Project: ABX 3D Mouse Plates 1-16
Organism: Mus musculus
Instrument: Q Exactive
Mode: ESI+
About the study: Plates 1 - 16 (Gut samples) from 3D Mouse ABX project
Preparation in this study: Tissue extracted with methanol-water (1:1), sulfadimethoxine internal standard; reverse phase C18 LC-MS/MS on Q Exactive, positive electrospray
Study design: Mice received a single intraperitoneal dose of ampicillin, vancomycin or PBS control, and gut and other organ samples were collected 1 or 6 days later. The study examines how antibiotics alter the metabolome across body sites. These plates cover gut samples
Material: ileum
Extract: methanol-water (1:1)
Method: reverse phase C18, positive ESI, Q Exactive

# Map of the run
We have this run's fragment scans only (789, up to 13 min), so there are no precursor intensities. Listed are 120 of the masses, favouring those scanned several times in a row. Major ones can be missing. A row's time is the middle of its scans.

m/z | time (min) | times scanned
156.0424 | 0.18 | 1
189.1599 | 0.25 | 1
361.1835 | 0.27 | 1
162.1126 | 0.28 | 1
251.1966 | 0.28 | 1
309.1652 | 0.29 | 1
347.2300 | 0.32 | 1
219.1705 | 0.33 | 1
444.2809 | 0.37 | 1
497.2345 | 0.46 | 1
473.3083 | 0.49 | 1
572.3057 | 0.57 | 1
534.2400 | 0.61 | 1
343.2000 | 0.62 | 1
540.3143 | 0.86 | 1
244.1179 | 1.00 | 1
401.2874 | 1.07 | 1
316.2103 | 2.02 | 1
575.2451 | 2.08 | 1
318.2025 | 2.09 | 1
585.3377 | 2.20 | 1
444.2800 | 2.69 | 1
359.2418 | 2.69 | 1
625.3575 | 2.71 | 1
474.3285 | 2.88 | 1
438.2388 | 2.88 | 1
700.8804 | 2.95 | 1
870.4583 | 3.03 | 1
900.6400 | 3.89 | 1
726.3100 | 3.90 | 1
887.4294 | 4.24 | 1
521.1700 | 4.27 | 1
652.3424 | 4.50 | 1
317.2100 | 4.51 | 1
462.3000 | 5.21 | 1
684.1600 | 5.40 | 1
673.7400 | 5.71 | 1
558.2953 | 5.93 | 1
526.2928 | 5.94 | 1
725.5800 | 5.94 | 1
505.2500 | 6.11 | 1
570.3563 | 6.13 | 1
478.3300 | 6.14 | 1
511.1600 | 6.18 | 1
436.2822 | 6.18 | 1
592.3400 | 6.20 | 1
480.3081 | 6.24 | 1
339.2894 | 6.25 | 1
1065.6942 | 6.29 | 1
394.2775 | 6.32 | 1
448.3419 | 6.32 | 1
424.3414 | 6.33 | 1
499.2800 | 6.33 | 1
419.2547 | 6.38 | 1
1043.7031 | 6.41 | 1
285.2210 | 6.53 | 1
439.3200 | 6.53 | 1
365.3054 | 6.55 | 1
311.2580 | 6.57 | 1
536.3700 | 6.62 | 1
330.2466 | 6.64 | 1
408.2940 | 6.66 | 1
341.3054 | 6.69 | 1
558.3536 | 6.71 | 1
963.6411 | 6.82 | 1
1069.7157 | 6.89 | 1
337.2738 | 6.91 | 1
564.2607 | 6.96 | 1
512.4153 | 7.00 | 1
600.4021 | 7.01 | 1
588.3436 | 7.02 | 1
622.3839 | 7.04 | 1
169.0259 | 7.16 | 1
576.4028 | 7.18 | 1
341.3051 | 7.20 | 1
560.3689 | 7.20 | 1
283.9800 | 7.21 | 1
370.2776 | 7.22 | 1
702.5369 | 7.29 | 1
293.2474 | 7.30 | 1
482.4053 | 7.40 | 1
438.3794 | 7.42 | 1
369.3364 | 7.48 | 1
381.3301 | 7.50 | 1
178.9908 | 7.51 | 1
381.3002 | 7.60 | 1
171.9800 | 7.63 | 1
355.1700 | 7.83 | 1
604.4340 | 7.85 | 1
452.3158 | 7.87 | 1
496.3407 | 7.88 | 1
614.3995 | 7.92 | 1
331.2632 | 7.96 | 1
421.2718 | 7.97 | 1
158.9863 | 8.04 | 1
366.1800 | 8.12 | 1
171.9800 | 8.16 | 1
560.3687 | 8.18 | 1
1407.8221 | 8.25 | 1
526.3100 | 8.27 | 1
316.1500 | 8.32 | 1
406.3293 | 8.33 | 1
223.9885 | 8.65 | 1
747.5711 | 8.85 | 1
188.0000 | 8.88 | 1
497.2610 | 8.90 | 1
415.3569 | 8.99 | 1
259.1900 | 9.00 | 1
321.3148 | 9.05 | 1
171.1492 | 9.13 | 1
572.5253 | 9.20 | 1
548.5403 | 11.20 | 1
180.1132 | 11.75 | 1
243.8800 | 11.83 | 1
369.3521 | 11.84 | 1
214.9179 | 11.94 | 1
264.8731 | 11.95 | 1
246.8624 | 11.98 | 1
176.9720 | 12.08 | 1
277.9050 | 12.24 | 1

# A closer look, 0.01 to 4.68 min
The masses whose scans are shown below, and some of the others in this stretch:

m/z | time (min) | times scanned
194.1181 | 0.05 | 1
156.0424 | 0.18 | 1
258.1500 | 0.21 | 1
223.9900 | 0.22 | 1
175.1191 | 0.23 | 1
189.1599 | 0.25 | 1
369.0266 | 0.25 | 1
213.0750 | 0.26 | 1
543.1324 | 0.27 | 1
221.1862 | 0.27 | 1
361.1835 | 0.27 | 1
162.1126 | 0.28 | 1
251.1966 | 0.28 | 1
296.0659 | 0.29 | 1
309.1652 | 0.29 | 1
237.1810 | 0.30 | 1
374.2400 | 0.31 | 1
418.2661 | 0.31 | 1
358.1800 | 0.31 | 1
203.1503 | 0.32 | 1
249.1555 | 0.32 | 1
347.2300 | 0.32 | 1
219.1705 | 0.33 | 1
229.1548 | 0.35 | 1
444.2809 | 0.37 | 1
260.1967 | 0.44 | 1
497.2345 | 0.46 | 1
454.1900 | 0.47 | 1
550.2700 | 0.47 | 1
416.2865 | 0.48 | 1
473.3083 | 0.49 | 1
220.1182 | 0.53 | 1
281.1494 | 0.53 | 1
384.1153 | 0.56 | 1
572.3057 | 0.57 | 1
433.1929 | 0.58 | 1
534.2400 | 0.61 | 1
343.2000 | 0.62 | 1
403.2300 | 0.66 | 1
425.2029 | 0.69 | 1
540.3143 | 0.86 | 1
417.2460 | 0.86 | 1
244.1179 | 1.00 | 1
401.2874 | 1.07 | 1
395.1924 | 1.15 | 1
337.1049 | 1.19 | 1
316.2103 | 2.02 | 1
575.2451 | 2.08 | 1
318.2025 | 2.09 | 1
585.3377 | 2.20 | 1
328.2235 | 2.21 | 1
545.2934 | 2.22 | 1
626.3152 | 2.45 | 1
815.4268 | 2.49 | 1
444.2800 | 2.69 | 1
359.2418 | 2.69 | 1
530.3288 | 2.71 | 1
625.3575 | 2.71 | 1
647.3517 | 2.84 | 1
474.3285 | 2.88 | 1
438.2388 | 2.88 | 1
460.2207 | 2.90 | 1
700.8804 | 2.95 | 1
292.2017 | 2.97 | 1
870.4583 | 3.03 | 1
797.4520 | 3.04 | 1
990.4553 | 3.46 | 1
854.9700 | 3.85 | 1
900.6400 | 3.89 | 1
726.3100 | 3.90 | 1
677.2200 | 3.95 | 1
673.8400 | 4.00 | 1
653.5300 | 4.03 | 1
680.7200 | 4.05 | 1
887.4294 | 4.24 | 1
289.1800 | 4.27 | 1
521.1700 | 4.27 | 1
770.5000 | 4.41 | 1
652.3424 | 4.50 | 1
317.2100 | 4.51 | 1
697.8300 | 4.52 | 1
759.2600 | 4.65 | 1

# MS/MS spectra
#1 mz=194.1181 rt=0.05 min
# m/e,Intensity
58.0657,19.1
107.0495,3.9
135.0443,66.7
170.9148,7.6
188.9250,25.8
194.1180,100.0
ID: [M]+ of C11H16NO2; a weak lead is (4-carboxyphenyl)methyl-trimethylazanium, C[N+](C)(C)Cc1ccc(C(=O)O)cc1 or something close to it. Likely class: Benzene and substituted derivatives.
Ranked candidates for C11H16NO2 [M]+:
  39% (4-carboxyphenyl)methyl-trimethylazanium, C[N+](C)(C)Cc1ccc(C(=O)O)cc1
  3% (3-carboxyphenyl)methyl-trimethylazanium, C[N+](C)(C)Cc1cccc(C(=O)O)c1
  58% something else
Peak formulas, by exact mass:
  58.0657: C3H8N+
  107.0495: C7H7O+
  135.0443: C8H7O2+
  194.1180: C11H16NO2+ precursor

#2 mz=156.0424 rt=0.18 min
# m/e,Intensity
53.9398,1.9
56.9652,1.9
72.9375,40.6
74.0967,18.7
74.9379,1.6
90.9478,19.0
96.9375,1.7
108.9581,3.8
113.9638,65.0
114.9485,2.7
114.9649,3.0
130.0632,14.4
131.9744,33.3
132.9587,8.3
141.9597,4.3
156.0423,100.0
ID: Likely inorganic or metal-containing ion. A better scan would help confirm this.

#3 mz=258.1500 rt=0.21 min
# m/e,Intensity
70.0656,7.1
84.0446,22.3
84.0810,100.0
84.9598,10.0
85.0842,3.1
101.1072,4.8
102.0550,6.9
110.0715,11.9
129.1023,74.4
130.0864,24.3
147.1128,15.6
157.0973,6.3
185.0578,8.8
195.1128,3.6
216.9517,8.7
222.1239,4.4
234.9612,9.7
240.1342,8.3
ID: Fragments with one fitting formula: 110.0715 C5H8N3+, 102.0550 C4H8NO2+, 84.0810 C5H10N+, 84.0446 C4H6NO+, 70.0656 C4H8N+. Possible markers: 84.0810 (lysine or pipecolate immonium), 84.0446 (glutamate or glutamine fragment).

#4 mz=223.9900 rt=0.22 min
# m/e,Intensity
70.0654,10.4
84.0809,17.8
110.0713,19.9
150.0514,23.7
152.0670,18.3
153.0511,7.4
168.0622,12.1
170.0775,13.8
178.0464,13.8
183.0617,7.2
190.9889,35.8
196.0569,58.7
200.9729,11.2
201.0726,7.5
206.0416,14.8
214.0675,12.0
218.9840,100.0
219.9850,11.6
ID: Not annotated.

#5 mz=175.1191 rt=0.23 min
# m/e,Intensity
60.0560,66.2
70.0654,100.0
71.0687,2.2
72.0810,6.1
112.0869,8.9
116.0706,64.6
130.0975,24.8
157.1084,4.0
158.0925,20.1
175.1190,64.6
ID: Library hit: Arginine; C6H14N4O2; [M+H]+; N=C(N)NCCCC(N)C(=O)O. Belongs to Organic acids and derivatives / Carboxylic acids and derivatives.
Peak formulas, by exact mass:
  70.0654: C4H8N+
  72.0810: C4H10N+
  112.0869: C5H10N3+
  116.0706: C5H10NO2+ (*CCCC(N)C(=O)O)
  130.0975: C5H12N3O+
  157.1084: C6H13N4O+
  158.0925: C6H12N3O2+
  175.1190: C6H15N4O2+ precursor

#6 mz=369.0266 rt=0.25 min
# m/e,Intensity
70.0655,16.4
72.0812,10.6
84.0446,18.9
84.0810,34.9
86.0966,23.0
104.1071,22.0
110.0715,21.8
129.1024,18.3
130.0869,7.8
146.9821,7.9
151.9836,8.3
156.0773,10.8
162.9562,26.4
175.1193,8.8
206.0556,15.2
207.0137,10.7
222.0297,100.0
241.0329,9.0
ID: Fragments with one fitting formula: 130.0869 C6H12NO2+, 129.1024 C6H13N2O+, 110.0715 C5H8N3+, 104.1071 C5H14NO+, 86.0966 C5H12N+, 84.0810 C5H10N+, 84.0446 C4H6NO+, 72.0812 C4H10N+, 70.0655 C4H8N+. Possible markers: 110.0715 (histidine immonium), 104.1071 (choline), 86.0966 (leucine or isoleucine immonium).

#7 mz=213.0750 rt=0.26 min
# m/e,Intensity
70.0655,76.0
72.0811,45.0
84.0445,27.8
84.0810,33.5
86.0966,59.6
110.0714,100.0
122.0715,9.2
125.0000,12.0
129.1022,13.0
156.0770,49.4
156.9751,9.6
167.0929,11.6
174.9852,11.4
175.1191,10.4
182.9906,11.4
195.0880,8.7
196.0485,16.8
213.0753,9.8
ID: Comes out with scan 5, and the two masses fit one molecule, C6H14N4O2, as [M+H]+ there and [M+K]+ here. [M+K]+ of C6H14N4O2; a weak lead is Arginine, NC(N)=NCCCC(N)C(=O)O or something close to it. Likely class: Carboxylic acids and derivatives.
Ranked candidates for C6H14N4O2 [M+K]+:
  32% Arginine, NC(N)=NCCCC(N)C(=O)O
  68% something else
Peak formulas, by exact mass:
  70.0655: C4H8N+
  72.0811: C4H10N+
  84.0445: C4H6NO+
  84.0810: C5H10N+
  86.0966: C5H12N+
  110.0714: C5H8N3+
  122.0715: C6H8N3+
  125.0000: C4H6KO2+
  129.1022: C6H13N2O+
  156.0770: C6H10N3O2+
  196.0485: C6H11KN3O2+
  213.0753: C6H14KN4O2+ precursor

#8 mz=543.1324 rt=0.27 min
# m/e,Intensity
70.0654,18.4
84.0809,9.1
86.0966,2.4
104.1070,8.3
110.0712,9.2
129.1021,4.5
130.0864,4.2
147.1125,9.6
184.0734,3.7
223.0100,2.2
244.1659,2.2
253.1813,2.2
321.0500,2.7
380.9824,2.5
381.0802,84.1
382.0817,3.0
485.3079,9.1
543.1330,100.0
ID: Neutral losses: C6H10O5 to 381.0802. Fragments with one fitting formula: 147.1125 C6H15N2O2+, 110.0712 C5H8N3+, 104.1070 C5H14NO+, 84.0809 C5H10N+, 70.0654 C4H8N+. Possible markers: 70.0654 (proline immonium).

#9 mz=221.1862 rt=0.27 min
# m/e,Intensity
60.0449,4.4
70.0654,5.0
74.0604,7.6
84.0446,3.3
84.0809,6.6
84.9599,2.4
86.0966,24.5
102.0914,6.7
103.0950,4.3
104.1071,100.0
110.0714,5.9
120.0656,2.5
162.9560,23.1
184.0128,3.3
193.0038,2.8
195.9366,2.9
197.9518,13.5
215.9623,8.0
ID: Fragments with one fitting formula: 104.1071 C5H14NO+, 102.0914 C5H12NO+, 86.0966 C5H12N+, 74.0604 C3H8NO+. Possible markers: 104.1071 (choline), 86.0966 (leucine or isoleucine immonium). Tentative formulas, best first: C10H25N2O3+, score 0.22.

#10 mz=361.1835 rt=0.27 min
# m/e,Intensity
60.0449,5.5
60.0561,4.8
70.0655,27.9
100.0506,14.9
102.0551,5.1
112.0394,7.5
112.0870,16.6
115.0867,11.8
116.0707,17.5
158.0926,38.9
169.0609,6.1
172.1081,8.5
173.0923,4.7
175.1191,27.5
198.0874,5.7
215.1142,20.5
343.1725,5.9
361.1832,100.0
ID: Ion formula probably C13H25N6O6+.
Peak formulas, by exact mass:
  60.0449: C2H6NO+
  70.0655: C4H8N+
  100.0506: C3H6N3O+
  102.0551: C4H8NO2+
  112.0394: C5H6NO2+
  112.0870: C5H10N3+
  115.0867: C5H11N2O+
  116.0707: C5H10NO2+
  158.0926: C6H12N3O2+
  169.0609: C7H9N2O3+
  172.1081: C7H14N3O2+
  173.0923: C7H13N2O3+
  175.1191: C6H15N4O2+
  198.0874: C8H12N3O3+
  215.1142: C8H15N4O3+
  343.1725: C13H23N6O5+
  361.1832: C13H25N6O6+ precursor

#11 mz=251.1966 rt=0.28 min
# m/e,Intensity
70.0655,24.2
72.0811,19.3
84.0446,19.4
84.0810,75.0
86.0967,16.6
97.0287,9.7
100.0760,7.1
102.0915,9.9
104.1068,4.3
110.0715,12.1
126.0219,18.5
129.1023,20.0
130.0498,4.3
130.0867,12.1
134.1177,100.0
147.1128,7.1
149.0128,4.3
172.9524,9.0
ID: Composition C11H27N2O4+; not identified further. Likely class: Carboxylic acids and derivatives. A better scan would help confirm this.
Ranked candidates for C11H23NO4 [M+NH4]+:
  25% tert-butyl N,N-bis(2-methoxyethyl)carbamate, COCCN(CCOC)C(=O)OC(C)(C)C
  75% something else
Peak formulas, by exact mass:
  70.0655: C4H8N+
  72.0811: C4H10N+
  84.0446: C4H6NO+
  84.0810: C5H10N+
  86.0967: C5H12N+
  97.0287: C5H5O2+
  100.0760: C5H10NO+
  102.0915: C5H12NO+
  104.1068: C5H14NO+
  129.1023: C6H13N2O+
  130.0498: C5H8NO3+
  130.0867: C6H12NO2+
  134.1177: C6H16NO2+
  147.1128: C6H15N2O2+

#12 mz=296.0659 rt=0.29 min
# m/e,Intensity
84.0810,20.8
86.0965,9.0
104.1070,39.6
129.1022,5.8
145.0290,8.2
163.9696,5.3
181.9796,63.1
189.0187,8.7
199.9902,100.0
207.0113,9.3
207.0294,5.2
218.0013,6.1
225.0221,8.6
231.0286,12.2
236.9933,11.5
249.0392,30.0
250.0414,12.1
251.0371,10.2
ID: Composition C8H20KNO6P+; not identified further. A better scan would help confirm this. Much of the strong signal is not assigned to this ion.

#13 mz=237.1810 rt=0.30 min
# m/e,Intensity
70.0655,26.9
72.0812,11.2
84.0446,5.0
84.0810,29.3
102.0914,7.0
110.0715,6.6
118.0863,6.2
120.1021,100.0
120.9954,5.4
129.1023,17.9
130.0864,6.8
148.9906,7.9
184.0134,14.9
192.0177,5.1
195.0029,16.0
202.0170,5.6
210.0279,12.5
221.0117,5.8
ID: Composition C10H25N2O4+; not identified further. Another ion of the same compound would help confirm this.
Peak formulas, by exact mass:
  70.0655: C4H8N+
  72.0812: C4H10N+
  84.0446: C4H6NO+
  84.0810: C5H10N+
  102.0914: C5H12NO+
  118.0863: C5H12NO2+
  120.1021: C5H14NO2+
  129.1023: C6H13N2O+
  130.0864: C6H12NO2+

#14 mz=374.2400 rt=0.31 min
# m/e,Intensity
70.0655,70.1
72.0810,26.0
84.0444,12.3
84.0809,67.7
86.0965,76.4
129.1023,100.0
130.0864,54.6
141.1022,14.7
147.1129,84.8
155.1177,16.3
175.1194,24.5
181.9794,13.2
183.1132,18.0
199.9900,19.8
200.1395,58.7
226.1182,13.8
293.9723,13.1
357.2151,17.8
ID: [M+H]+ of C16H31N5O5; a weak lead is asparagylleucyllysine, CC(C)CC(NC(=O)C(N)CC(N)=O)C(=O)NC(CCCCN)C(=O)O or something close to it. Likely class: Polypeptides.
Ranked candidates for C16H31N5O5 [M+H]+:
  21% asparagylleucyllysine, CC(C)CC(NC(=O)C(N)CC(N)=O)C(=O)NC(CCCCN)C(=O)O
  7% asparagylisoleucyllysine, CCC(C)C(NC(=O)C(N)CC(N)=O)C(=O)NC(CCCCN)C(=O)O
  72% something else
Peak formulas, by exact mass:
  70.0655: C4H8N+
  72.0810: C4H10N+
  84.0444: C4H6NO+
  84.0809: C5H10N+
  86.0965: C5H12N+
  129.1023: C6H13N2O+
  130.0864: C6H12NO2+
  141.1022: C7H13N2O+
  147.1129: C6H15N2O2+
  155.1177: C8H15N2O+
  175.1194: C6H15N4O2+
  183.1132: C9H15N2O2+
  200.1395: C9H18N3O2+
  226.1182: C10H16N3O3+
  357.2151: C16H29N4O5+

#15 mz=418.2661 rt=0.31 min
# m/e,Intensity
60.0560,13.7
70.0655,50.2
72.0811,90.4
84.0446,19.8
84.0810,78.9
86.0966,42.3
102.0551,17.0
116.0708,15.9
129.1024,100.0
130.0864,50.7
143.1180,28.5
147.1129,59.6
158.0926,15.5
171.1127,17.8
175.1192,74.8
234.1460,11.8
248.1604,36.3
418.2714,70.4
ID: Tentative formulas, best first: C18H36N5O6+, score 0.82. The first would be C18H35N5O6 as [M+H]+. Under C18H36N5O6+: fragment formulas: 248.1604 C10H22N3O4+, 234.1460 C9H20N3O4+, 175.1192 C6H15N4O2+, 171.1127 C8H15N2O2+, 158.0926 C6H12N3O2+, 147.1129 C6H15N2O2+, 143.1180 C7H15N2O+, 130.0864 C6H12NO2+, 129.1024 C6H13N2O+, 116.0708 C5H10NO2+, 102.0551 C4H8NO2+, 86.0966 C5H12N+, 84.0810 C5H10N+, 84.0446 C4H6NO+, 72.0811 C4H10N+, 70.0655 C4H8N+.

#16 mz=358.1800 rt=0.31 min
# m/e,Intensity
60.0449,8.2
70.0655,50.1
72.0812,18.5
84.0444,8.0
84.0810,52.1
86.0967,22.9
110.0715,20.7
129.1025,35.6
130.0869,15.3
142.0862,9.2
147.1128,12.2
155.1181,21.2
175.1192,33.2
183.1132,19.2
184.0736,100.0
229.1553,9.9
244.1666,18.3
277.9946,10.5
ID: Fragments with one fitting formula: 155.1181 C8H15N2O+, 147.1128 C6H15N2O2+, 142.0862 C7H12NO2+, 130.0869 C6H12NO2+, 129.1025 C6H13N2O+, 110.0715 C5H8N3+, 86.0967 C5H12N+, 84.0810 C5H10N+, 84.0444 C4H6NO+, 72.0812 C4H10N+, 70.0655 C4H8N+, 60.0449 C2H6NO+. Possible markers: 110.0715 (histidine immonium), 84.0810 (lysine or pipecolate immonium), 70.0655 (proline immonium). Tentative formulas, best first: C16H28N3O4S+, score 0.28.

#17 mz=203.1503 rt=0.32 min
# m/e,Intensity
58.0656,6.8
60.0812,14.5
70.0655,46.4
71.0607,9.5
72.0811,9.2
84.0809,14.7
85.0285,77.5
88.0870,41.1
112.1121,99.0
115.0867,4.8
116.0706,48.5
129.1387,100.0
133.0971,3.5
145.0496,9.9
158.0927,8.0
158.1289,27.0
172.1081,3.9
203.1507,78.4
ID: C8H19N4O2+; most likely C8H18N4O2 as [M+H]+. No structure assigned. Likely class: Carboxylic acids and derivatives.
Ranked candidates for C8H18N4O2 [M+H]+:
  24% Symmetric dimethylarginine, CN=C(NC)NCCCC(N)C(=O)O
  76% something else
Peak formulas, by exact mass:
  58.0656: C3H8N+
  60.0812: C3H10N+
  70.0655: C4H8N+
  71.0607: C3H7N2+
  72.0811: C4H10N+
  84.0809: C5H10N+
  85.0285: C4H5O2+
  88.0870: C3H10N3+
  112.1121: C7H14N+
  115.0867: C5H11N2O+
  116.0706: C5H10NO2+
  129.1387: C7H17N2+
  158.0927: C6H12N3O2+
  158.1289: C7H16N3O+
  203.1507: C8H19N4O2+ precursor

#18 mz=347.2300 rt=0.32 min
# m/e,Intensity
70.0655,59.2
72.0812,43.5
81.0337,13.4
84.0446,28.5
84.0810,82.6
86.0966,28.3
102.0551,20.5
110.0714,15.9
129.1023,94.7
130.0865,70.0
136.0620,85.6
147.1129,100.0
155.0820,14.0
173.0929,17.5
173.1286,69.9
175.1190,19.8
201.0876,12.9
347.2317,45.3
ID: C15H31N4O5+; most likely C15H30N4O5 as [M+H]+. No structure assigned. Likely class: Polypeptides.
Peak formulas, by exact mass:
  70.0655: C4H8N+
  72.0812: C4H10N+
  81.0337: C5H5O+
  84.0446: C4H6NO+
  84.0810: C5H10N+
  86.0966: C5H12N+
  102.0551: C4H8NO2+
  110.0714: C5H8N3+
  129.1023: C6H13N2O+
  130.0865: C6H12NO2+
  147.1129: C6H15N2O2+
  155.0820: C7H11N2O2+
  173.0929: C7H13N2O3+
  173.1286: C8H17N2O2+
  175.1190: C6H15N4O2+
  201.0876: C8H13N2O4+
  347.2317: C15H31N4O5+ precursor

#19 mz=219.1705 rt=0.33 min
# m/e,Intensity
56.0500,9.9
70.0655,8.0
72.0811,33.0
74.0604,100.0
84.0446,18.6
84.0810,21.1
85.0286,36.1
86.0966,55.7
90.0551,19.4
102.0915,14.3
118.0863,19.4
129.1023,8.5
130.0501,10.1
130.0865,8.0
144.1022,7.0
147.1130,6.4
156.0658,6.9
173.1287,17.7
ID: Composition C10H23N2O3+; not identified further. Likely class: Carboxylic acids and derivatives.
Peak formulas, by exact mass:
  56.0500: C3H6N+
  70.0655: C4H8N+
  72.0811: C4H10N+
  74.0604: C3H8NO+
  84.0446: C4H6NO+
  84.0810: C5H10N+
  85.0286: C4H5O2+
  86.0966: C5H12N+
  90.0551: C3H8NO2+
  102.0915: C5H12NO+
  118.0863: C5H12NO2+
  129.1023: C6H13N2O+
  130.0865: C6H12NO2+
  144.1022: C7H14NO2+
  147.1130: C6H15N2O2+
  173.1287: C8H17N2O2+

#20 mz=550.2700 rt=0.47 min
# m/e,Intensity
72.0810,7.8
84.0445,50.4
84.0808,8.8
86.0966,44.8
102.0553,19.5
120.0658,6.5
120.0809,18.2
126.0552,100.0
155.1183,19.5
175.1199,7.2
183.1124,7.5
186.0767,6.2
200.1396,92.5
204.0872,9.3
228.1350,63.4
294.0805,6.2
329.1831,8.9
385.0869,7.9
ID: C22H40N5O11+; most likely C22H39N5O11 as [M+H]+. No structure assigned.
Ranked candidates for C22H39N5O11 [M+H]+:
  8% CCC(C)C(NC(=O)C(N)CC(=O)NC1OC(CO)C(O)C(O)C1NC(C)=O)C(=O)NC(C(=O)O)C(C)O (in silico)
  3% CCC(C)C(NC(=O)C(N)CC(N)=O)C(=O)NC(C(=O)O)C(C)OC1OC(CO)C(O)C(O)C1NC(C)=O (in silico)
  89% something else
Peak formulas, by exact mass:
  72.0810: C4H10N+
  84.0445: C4H6NO+
  84.0808: C5H10N+
  86.0966: C5H12N+
  102.0553: C4H8NO2+
  120.0658: C4H10NO3+
  120.0809: C8H10N+
  126.0552: C6H8NO2+
  155.1183: C8H15N2O+
  175.1199: C6H15N4O2+
  183.1124: C9H15N2O2+
  200.1396: C9H18N3O2+
  204.0872: C8H14NO5+
  228.1350: C10H18N3O3+
  329.1831: C14H25N4O5+

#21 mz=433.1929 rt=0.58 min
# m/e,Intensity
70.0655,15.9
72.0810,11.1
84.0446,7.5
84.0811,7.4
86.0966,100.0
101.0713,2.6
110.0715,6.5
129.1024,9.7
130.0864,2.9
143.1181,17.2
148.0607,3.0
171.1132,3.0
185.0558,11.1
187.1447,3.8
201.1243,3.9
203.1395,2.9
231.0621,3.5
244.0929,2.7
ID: C17H29N4O9+; most likely C17H28N4O9 as [M+H]+. No structure assigned. Likely class: Polypeptides.
Peak formulas, by exact mass:
  70.0655: C4H8N+
  72.0810: C4H10N+
  84.0446: C4H6NO+
  84.0811: C5H10N+
  86.0966: C5H12N+
  110.0715: C5H8N3+
  129.1024: C6H13N2O+
  143.1181: C7H15N2O+
  185.0558: C7H9N2O4+

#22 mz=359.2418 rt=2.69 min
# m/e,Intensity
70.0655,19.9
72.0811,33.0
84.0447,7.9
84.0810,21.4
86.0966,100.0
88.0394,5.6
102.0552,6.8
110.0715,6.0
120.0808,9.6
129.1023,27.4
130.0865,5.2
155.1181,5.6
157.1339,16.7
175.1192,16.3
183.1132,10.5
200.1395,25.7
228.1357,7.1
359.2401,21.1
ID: C15H31N6O4+; most likely C15H30N6O4 as [M+H]+. No structure assigned.
Peak formulas, by exact mass:
  70.0655: C4H8N+
  72.0811: C4H10N+
  84.0447: C4H6NO+
  84.0810: C5H10N+
  86.0966: C5H12N+
  88.0394: C3H6NO2+
  102.0552: C4H8NO2+
  110.0715: C5H8N3+
  120.0808: C8H10N+
  129.1023: C6H13N2O+
  130.0865: C6H12NO2+
  155.1181: C8H15N2O+
  157.1339: C8H17N2O+
  175.1192: C6H15N4O2+
  183.1132: C9H15N2O2+
  200.1395: C9H18N3O2+
  359.2401: C15H31N6O4+ precursor

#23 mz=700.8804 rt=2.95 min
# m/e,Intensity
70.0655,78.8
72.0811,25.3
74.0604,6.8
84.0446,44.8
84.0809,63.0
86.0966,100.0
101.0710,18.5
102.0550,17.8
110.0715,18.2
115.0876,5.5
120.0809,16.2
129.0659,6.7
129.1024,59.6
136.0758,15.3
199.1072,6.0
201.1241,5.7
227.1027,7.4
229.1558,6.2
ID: Fragments with one fitting formula: 136.0758 C8H10NO+, 129.1024 C6H13N2O+, 129.0659 C5H9N2O2+, 120.0809 C8H10N+, 110.0715 C5H8N3+, 102.0550 C4H8NO2+, 101.0710 C4H9N2O+, 86.0966 C5H12N+, 84.0809 C5H10N+, 84.0446 C4H6NO+, 74.0604 C3H8NO+, 72.0811 C4H10N+, 70.0655 C4H8N+. Possible markers: 136.0758 (tyrosine immonium), 120.0809 (phenylalanine immonium), 110.0715 (histidine immonium).

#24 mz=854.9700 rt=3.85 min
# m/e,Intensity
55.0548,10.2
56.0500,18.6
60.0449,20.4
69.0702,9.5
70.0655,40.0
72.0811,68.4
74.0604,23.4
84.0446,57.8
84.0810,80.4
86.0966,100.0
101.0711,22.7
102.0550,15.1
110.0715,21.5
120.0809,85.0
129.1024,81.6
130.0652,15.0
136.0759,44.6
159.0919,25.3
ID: Fragments with one fitting formula: 159.0919 C10H11N2+, 136.0759 C8H10NO+, 130.0652 C9H8N+, 129.1024 C6H13N2O+, 120.0809 C8H10N+, 110.0715 C5H8N3+, 102.0550 C4H8NO2+, 101.0711 C4H9N2O+, 86.0966 C5H12N+, 84.0810 C5H10N+, 84.0446 C4H6NO+, 74.0604 C3H8NO+, 72.0811 C4H10N+, 70.0655 C4H8N+, 69.0702 C5H9+, 60.0449 C2H6NO+, 56.0500 C3H6N+, 55.0548 C4H7+. Possible markers: 159.0919 (tryptophan immonium), 136.0759 (tyrosine immonium), 120.0809 (phenylalanine immonium).

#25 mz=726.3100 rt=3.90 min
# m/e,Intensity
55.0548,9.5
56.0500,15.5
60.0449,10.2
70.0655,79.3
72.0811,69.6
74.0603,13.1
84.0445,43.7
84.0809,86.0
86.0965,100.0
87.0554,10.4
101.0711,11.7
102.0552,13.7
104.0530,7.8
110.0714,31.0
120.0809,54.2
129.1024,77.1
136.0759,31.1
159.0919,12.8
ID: Fragments with one fitting formula: 159.0919 C10H11N2+, 136.0759 C8H10NO+, 129.1024 C6H13N2O+, 120.0809 C8H10N+, 110.0714 C5H8N3+, 102.0552 C4H8NO2+, 101.0711 C4H9N2O+, 87.0554 C3H7N2O+, 86.0965 C5H12N+, 84.0809 C5H10N+, 84.0445 C4H6NO+, 74.0603 C3H8NO+, 72.0811 C4H10N+, 70.0655 C4H8N+, 60.0449 C2H6NO+, 56.0500 C3H6N+, 55.0548 C4H7+. Possible markers: 136.0759 (tyrosine immonium), 120.0809 (phenylalanine immonium), 110.0714 (histidine immonium).

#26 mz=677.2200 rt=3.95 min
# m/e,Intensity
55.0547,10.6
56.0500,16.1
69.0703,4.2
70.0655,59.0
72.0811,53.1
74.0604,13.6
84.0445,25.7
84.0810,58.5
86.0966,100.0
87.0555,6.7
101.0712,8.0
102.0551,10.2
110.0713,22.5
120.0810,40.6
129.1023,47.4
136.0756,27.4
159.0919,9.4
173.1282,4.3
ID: Fragments with one fitting formula: 159.0919 C10H11N2+, 129.1023 C6H13N2O+, 120.0810 C8H10N+, 110.0713 C5H8N3+, 102.0551 C4H8NO2+, 101.0712 C4H9N2O+, 87.0555 C3H7N2O+, 86.0966 C5H12N+, 84.0810 C5H10N+, 84.0445 C4H6NO+, 74.0604 C3H8NO+, 72.0811 C4H10N+, 70.0655 C4H8N+, 56.0500 C3H6N+, 55.0547 C4H7+. Possible markers: 120.0810 (phenylalanine immonium), 110.0713 (histidine immonium), 86.0966 (leucine or isoleucine immonium). Tentative formulas, best first: C31H37N2O15+, score 0.09.

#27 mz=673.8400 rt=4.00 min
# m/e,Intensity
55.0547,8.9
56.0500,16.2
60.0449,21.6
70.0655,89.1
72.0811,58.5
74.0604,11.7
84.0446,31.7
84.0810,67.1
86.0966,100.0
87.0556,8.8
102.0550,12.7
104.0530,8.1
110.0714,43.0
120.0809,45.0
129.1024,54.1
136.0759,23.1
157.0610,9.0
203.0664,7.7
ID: Fragments with one fitting formula: 157.0610 C6H9N2O3+, 136.0759 C8H10NO+, 129.1024 C6H13N2O+, 120.0809 C8H10N+, 110.0714 C5H8N3+, 102.0550 C4H8NO2+, 87.0556 C3H7N2O+, 86.0966 C5H12N+, 84.0810 C5H10N+, 84.0446 C4H6NO+, 74.0604 C3H8NO+, 72.0811 C4H10N+, 70.0655 C4H8N+, 60.0449 C2H6NO+, 56.0500 C3H6N+, 55.0547 C4H7+. Possible markers: 136.0759 (tyrosine immonium), 120.0809 (phenylalanine immonium), 110.0714 (histidine immonium).

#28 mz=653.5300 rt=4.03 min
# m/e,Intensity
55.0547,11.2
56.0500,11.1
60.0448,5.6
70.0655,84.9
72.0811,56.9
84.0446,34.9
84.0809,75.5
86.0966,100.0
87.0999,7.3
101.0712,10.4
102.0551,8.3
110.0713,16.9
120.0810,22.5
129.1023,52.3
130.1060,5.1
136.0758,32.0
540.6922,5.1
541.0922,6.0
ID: Fragments with one fitting formula: 136.0758 C8H10NO+, 129.1023 C6H13N2O+, 120.0810 C8H10N+, 110.0713 C5H8N3+, 102.0551 C4H8NO2+, 101.0712 C4H9N2O+, 86.0966 C5H12N+, 84.0809 C5H10N+, 84.0446 C4H6NO+, 72.0811 C4H10N+, 70.0655 C4H8N+, 60.0448 C2H6NO+, 56.0500 C3H6N+, 55.0547 C4H7+. Possible markers: 136.0758 (tyrosine immonium), 120.0810 (phenylalanine immonium), 110.0713 (histidine immonium).

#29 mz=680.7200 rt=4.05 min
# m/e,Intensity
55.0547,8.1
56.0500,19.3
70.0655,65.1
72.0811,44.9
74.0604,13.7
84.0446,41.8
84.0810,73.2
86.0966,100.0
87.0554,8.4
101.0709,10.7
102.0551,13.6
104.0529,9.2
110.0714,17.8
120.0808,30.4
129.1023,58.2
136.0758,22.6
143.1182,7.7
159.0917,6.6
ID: Fragments with one fitting formula: 159.0917 C10H11N2+, 143.1182 C7H15N2O+, 136.0758 C8H10NO+, 129.1023 C6H13N2O+, 120.0808 C8H10N+, 110.0714 C5H8N3+, 102.0551 C4H8NO2+, 101.0709 C4H9N2O+, 87.0554 C3H7N2O+, 86.0966 C5H12N+, 84.0810 C5H10N+, 84.0446 C4H6NO+, 74.0604 C3H8NO+, 72.0811 C4H10N+, 70.0655 C4H8N+, 56.0500 C3H6N+, 55.0547 C4H7+. Possible markers: 136.0758 (tyrosine immonium), 120.0808 (phenylalanine immonium), 110.0714 (histidine immonium).

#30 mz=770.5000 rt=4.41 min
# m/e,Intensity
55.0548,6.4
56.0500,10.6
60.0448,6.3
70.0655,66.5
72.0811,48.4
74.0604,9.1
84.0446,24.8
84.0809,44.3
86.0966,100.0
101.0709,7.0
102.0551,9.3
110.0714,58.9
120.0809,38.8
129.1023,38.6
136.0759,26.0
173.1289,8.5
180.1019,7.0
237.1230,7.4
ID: Fragments with one fitting formula: 173.1289 C8H17N2O2+, 136.0759 C8H10NO+, 129.1023 C6H13N2O+, 120.0809 C8H10N+, 110.0714 C5H8N3+, 102.0551 C4H8NO2+, 101.0709 C4H9N2O+, 86.0966 C5H12N+, 84.0809 C5H10N+, 84.0446 C4H6NO+, 74.0604 C3H8NO+, 72.0811 C4H10N+, 70.0655 C4H8N+, 60.0448 C2H6NO+, 56.0500 C3H6N+, 55.0548 C4H7+. Possible markers: 136.0759 (tyrosine immonium), 120.0809 (phenylalanine immonium), 110.0714 (histidine immonium).

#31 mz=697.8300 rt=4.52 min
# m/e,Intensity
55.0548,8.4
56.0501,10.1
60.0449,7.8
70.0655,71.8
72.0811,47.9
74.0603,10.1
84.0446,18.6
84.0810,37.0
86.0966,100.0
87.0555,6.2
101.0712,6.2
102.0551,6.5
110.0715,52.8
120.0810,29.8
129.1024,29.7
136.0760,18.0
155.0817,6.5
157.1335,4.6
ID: Fragments with one fitting formula: 155.0817 C7H11N2O2+, 136.0760 C8H10NO+, 129.1024 C6H13N2O+, 120.0810 C8H10N+, 110.0715 C5H8N3+, 102.0551 C4H8NO2+, 101.0712 C4H9N2O+, 87.0555 C3H7N2O+, 86.0966 C5H12N+, 84.0810 C5H10N+, 84.0446 C4H6NO+, 74.0603 C3H8NO+, 72.0811 C4H10N+, 70.0655 C4H8N+, 60.0449 C2H6NO+, 56.0501 C3H6N+, 55.0548 C4H7+. Possible markers: 136.0760 (tyrosine immonium), 120.0810 (phenylalanine immonium), 110.0715 (histidine immonium).

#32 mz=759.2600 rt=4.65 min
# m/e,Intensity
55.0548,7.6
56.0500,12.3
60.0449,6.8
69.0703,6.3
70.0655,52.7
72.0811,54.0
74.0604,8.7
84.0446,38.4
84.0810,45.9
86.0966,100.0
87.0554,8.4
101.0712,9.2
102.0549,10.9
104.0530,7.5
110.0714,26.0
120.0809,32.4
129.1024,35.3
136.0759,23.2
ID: Fragments with one fitting formula: 136.0759 C8H10NO+, 129.1024 C6H13N2O+, 120.0809 C8H10N+, 110.0714 C5H8N3+, 102.0549 C4H8NO2+, 101.0712 C4H9N2O+, 87.0554 C3H7N2O+, 86.0966 C5H12N+, 84.0810 C5H10N+, 84.0446 C4H6NO+, 74.0604 C3H8NO+, 72.0811 C4H10N+, 70.0655 C4H8N+, 69.0703 C5H9+, 60.0449 C2H6NO+, 56.0500 C3H6N+, 55.0548 C4H7+. Possible markers: 136.0759 (tyrosine immonium), 120.0809 (phenylalanine immonium), 110.0714 (histidine immonium).

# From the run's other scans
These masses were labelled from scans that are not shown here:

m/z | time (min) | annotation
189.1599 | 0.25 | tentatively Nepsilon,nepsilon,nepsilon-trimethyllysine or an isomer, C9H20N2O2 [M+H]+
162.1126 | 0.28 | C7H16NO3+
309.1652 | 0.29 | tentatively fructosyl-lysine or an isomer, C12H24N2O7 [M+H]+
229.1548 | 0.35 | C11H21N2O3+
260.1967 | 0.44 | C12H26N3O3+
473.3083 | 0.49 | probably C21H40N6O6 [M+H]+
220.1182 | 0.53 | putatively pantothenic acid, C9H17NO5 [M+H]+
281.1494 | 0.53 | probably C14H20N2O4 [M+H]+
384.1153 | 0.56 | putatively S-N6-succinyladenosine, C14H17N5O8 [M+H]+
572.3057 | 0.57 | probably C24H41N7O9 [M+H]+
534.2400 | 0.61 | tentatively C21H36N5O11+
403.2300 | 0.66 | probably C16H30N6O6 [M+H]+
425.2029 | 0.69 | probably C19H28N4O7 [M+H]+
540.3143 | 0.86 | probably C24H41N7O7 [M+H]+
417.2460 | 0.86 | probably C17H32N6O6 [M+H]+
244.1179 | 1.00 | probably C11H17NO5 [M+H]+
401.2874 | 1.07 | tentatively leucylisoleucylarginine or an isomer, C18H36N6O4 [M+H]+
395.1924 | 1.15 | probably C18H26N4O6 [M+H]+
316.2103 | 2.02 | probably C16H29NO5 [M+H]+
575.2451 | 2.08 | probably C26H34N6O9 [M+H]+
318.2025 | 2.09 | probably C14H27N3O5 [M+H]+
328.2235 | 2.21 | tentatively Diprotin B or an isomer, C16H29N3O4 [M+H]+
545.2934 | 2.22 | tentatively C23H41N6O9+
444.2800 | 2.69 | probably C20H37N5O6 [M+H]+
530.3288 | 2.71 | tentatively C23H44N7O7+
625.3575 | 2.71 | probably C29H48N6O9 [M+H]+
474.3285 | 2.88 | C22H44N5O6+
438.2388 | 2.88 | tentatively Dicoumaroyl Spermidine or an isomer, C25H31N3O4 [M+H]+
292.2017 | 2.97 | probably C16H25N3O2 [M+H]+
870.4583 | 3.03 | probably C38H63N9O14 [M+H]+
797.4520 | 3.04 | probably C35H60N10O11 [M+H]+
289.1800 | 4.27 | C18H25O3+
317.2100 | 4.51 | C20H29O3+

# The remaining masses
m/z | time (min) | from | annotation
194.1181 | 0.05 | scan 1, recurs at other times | tentatively (4-carboxyphenyl)methyl-trimethylazanium or an isomer, C11H16NO2 [M]+, usually a lab contaminant (perhaps background, or a peak's tail)
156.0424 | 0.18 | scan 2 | probably an inorganic or metal-containing ion
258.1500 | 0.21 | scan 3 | not assigned
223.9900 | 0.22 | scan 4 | not assigned
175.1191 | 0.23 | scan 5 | putatively Arginine, C6H14N4O2 [M+H]+
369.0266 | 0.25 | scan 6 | not assigned
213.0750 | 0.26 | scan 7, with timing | probably [M+K]+ of the molecule that gives 175.1191 (putatively Arginine)
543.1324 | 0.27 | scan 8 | not assigned
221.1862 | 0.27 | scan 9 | not assigned
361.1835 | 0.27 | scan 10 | tentatively C13H25N6O6+
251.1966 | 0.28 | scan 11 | probably C11H27N2O4+
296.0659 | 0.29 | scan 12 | probably C8H20KNO6P+ (the spectrum may be mixed)
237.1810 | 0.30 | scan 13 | probably C10H25N2O4+
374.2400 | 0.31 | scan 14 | tentatively asparagylleucyllysine or an isomer, C16H31N5O5 [M+H]+
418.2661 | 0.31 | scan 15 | not assigned
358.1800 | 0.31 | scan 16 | not assigned
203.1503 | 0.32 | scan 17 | probably C8H18N4O2 [M+H]+
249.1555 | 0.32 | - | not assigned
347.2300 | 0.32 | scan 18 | probably C15H30N4O5 [M+H]+
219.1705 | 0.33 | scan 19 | C10H23N2O3+
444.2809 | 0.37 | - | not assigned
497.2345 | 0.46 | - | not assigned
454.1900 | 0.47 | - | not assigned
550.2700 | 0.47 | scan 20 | probably C22H39N5O11 [M+H]+
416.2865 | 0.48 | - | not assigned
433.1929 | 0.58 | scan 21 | probably C17H28N4O9 [M+H]+
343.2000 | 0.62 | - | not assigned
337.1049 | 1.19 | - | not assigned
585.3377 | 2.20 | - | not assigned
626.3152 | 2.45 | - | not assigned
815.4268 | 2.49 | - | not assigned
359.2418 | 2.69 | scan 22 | probably C15H30N6O4 [M+H]+
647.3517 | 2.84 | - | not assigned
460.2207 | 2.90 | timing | probably [M+Na]+ of the molecule that gives 438.2388 (tentatively Dicoumaroyl Spermidine or an isomer)
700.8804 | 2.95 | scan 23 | not assigned
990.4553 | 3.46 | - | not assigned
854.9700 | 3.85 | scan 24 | not assigned
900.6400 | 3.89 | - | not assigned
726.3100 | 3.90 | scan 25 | not assigned
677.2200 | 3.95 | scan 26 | not assigned
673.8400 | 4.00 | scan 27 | not assigned
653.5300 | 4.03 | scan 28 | not assigned
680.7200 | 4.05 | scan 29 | not assigned
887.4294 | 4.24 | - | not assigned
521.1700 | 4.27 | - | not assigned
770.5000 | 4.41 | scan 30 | not assigned
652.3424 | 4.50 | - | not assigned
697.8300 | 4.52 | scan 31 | not assigned
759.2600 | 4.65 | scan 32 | not assigned

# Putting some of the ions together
- At 0.23 min, 2 masses probably come from one molecule, putatively Arginine (C6H14N4O2): 175.1191 [M+H]+ and 213.0750 [M+K]+.
- At 2.88 min, 2 masses probably come from one molecule, tentatively Dicoumaroyl Spermidine or an isomer (C25H31N3O4): 438.2388 [M+H]+ and 460.2207 [M+Na]+.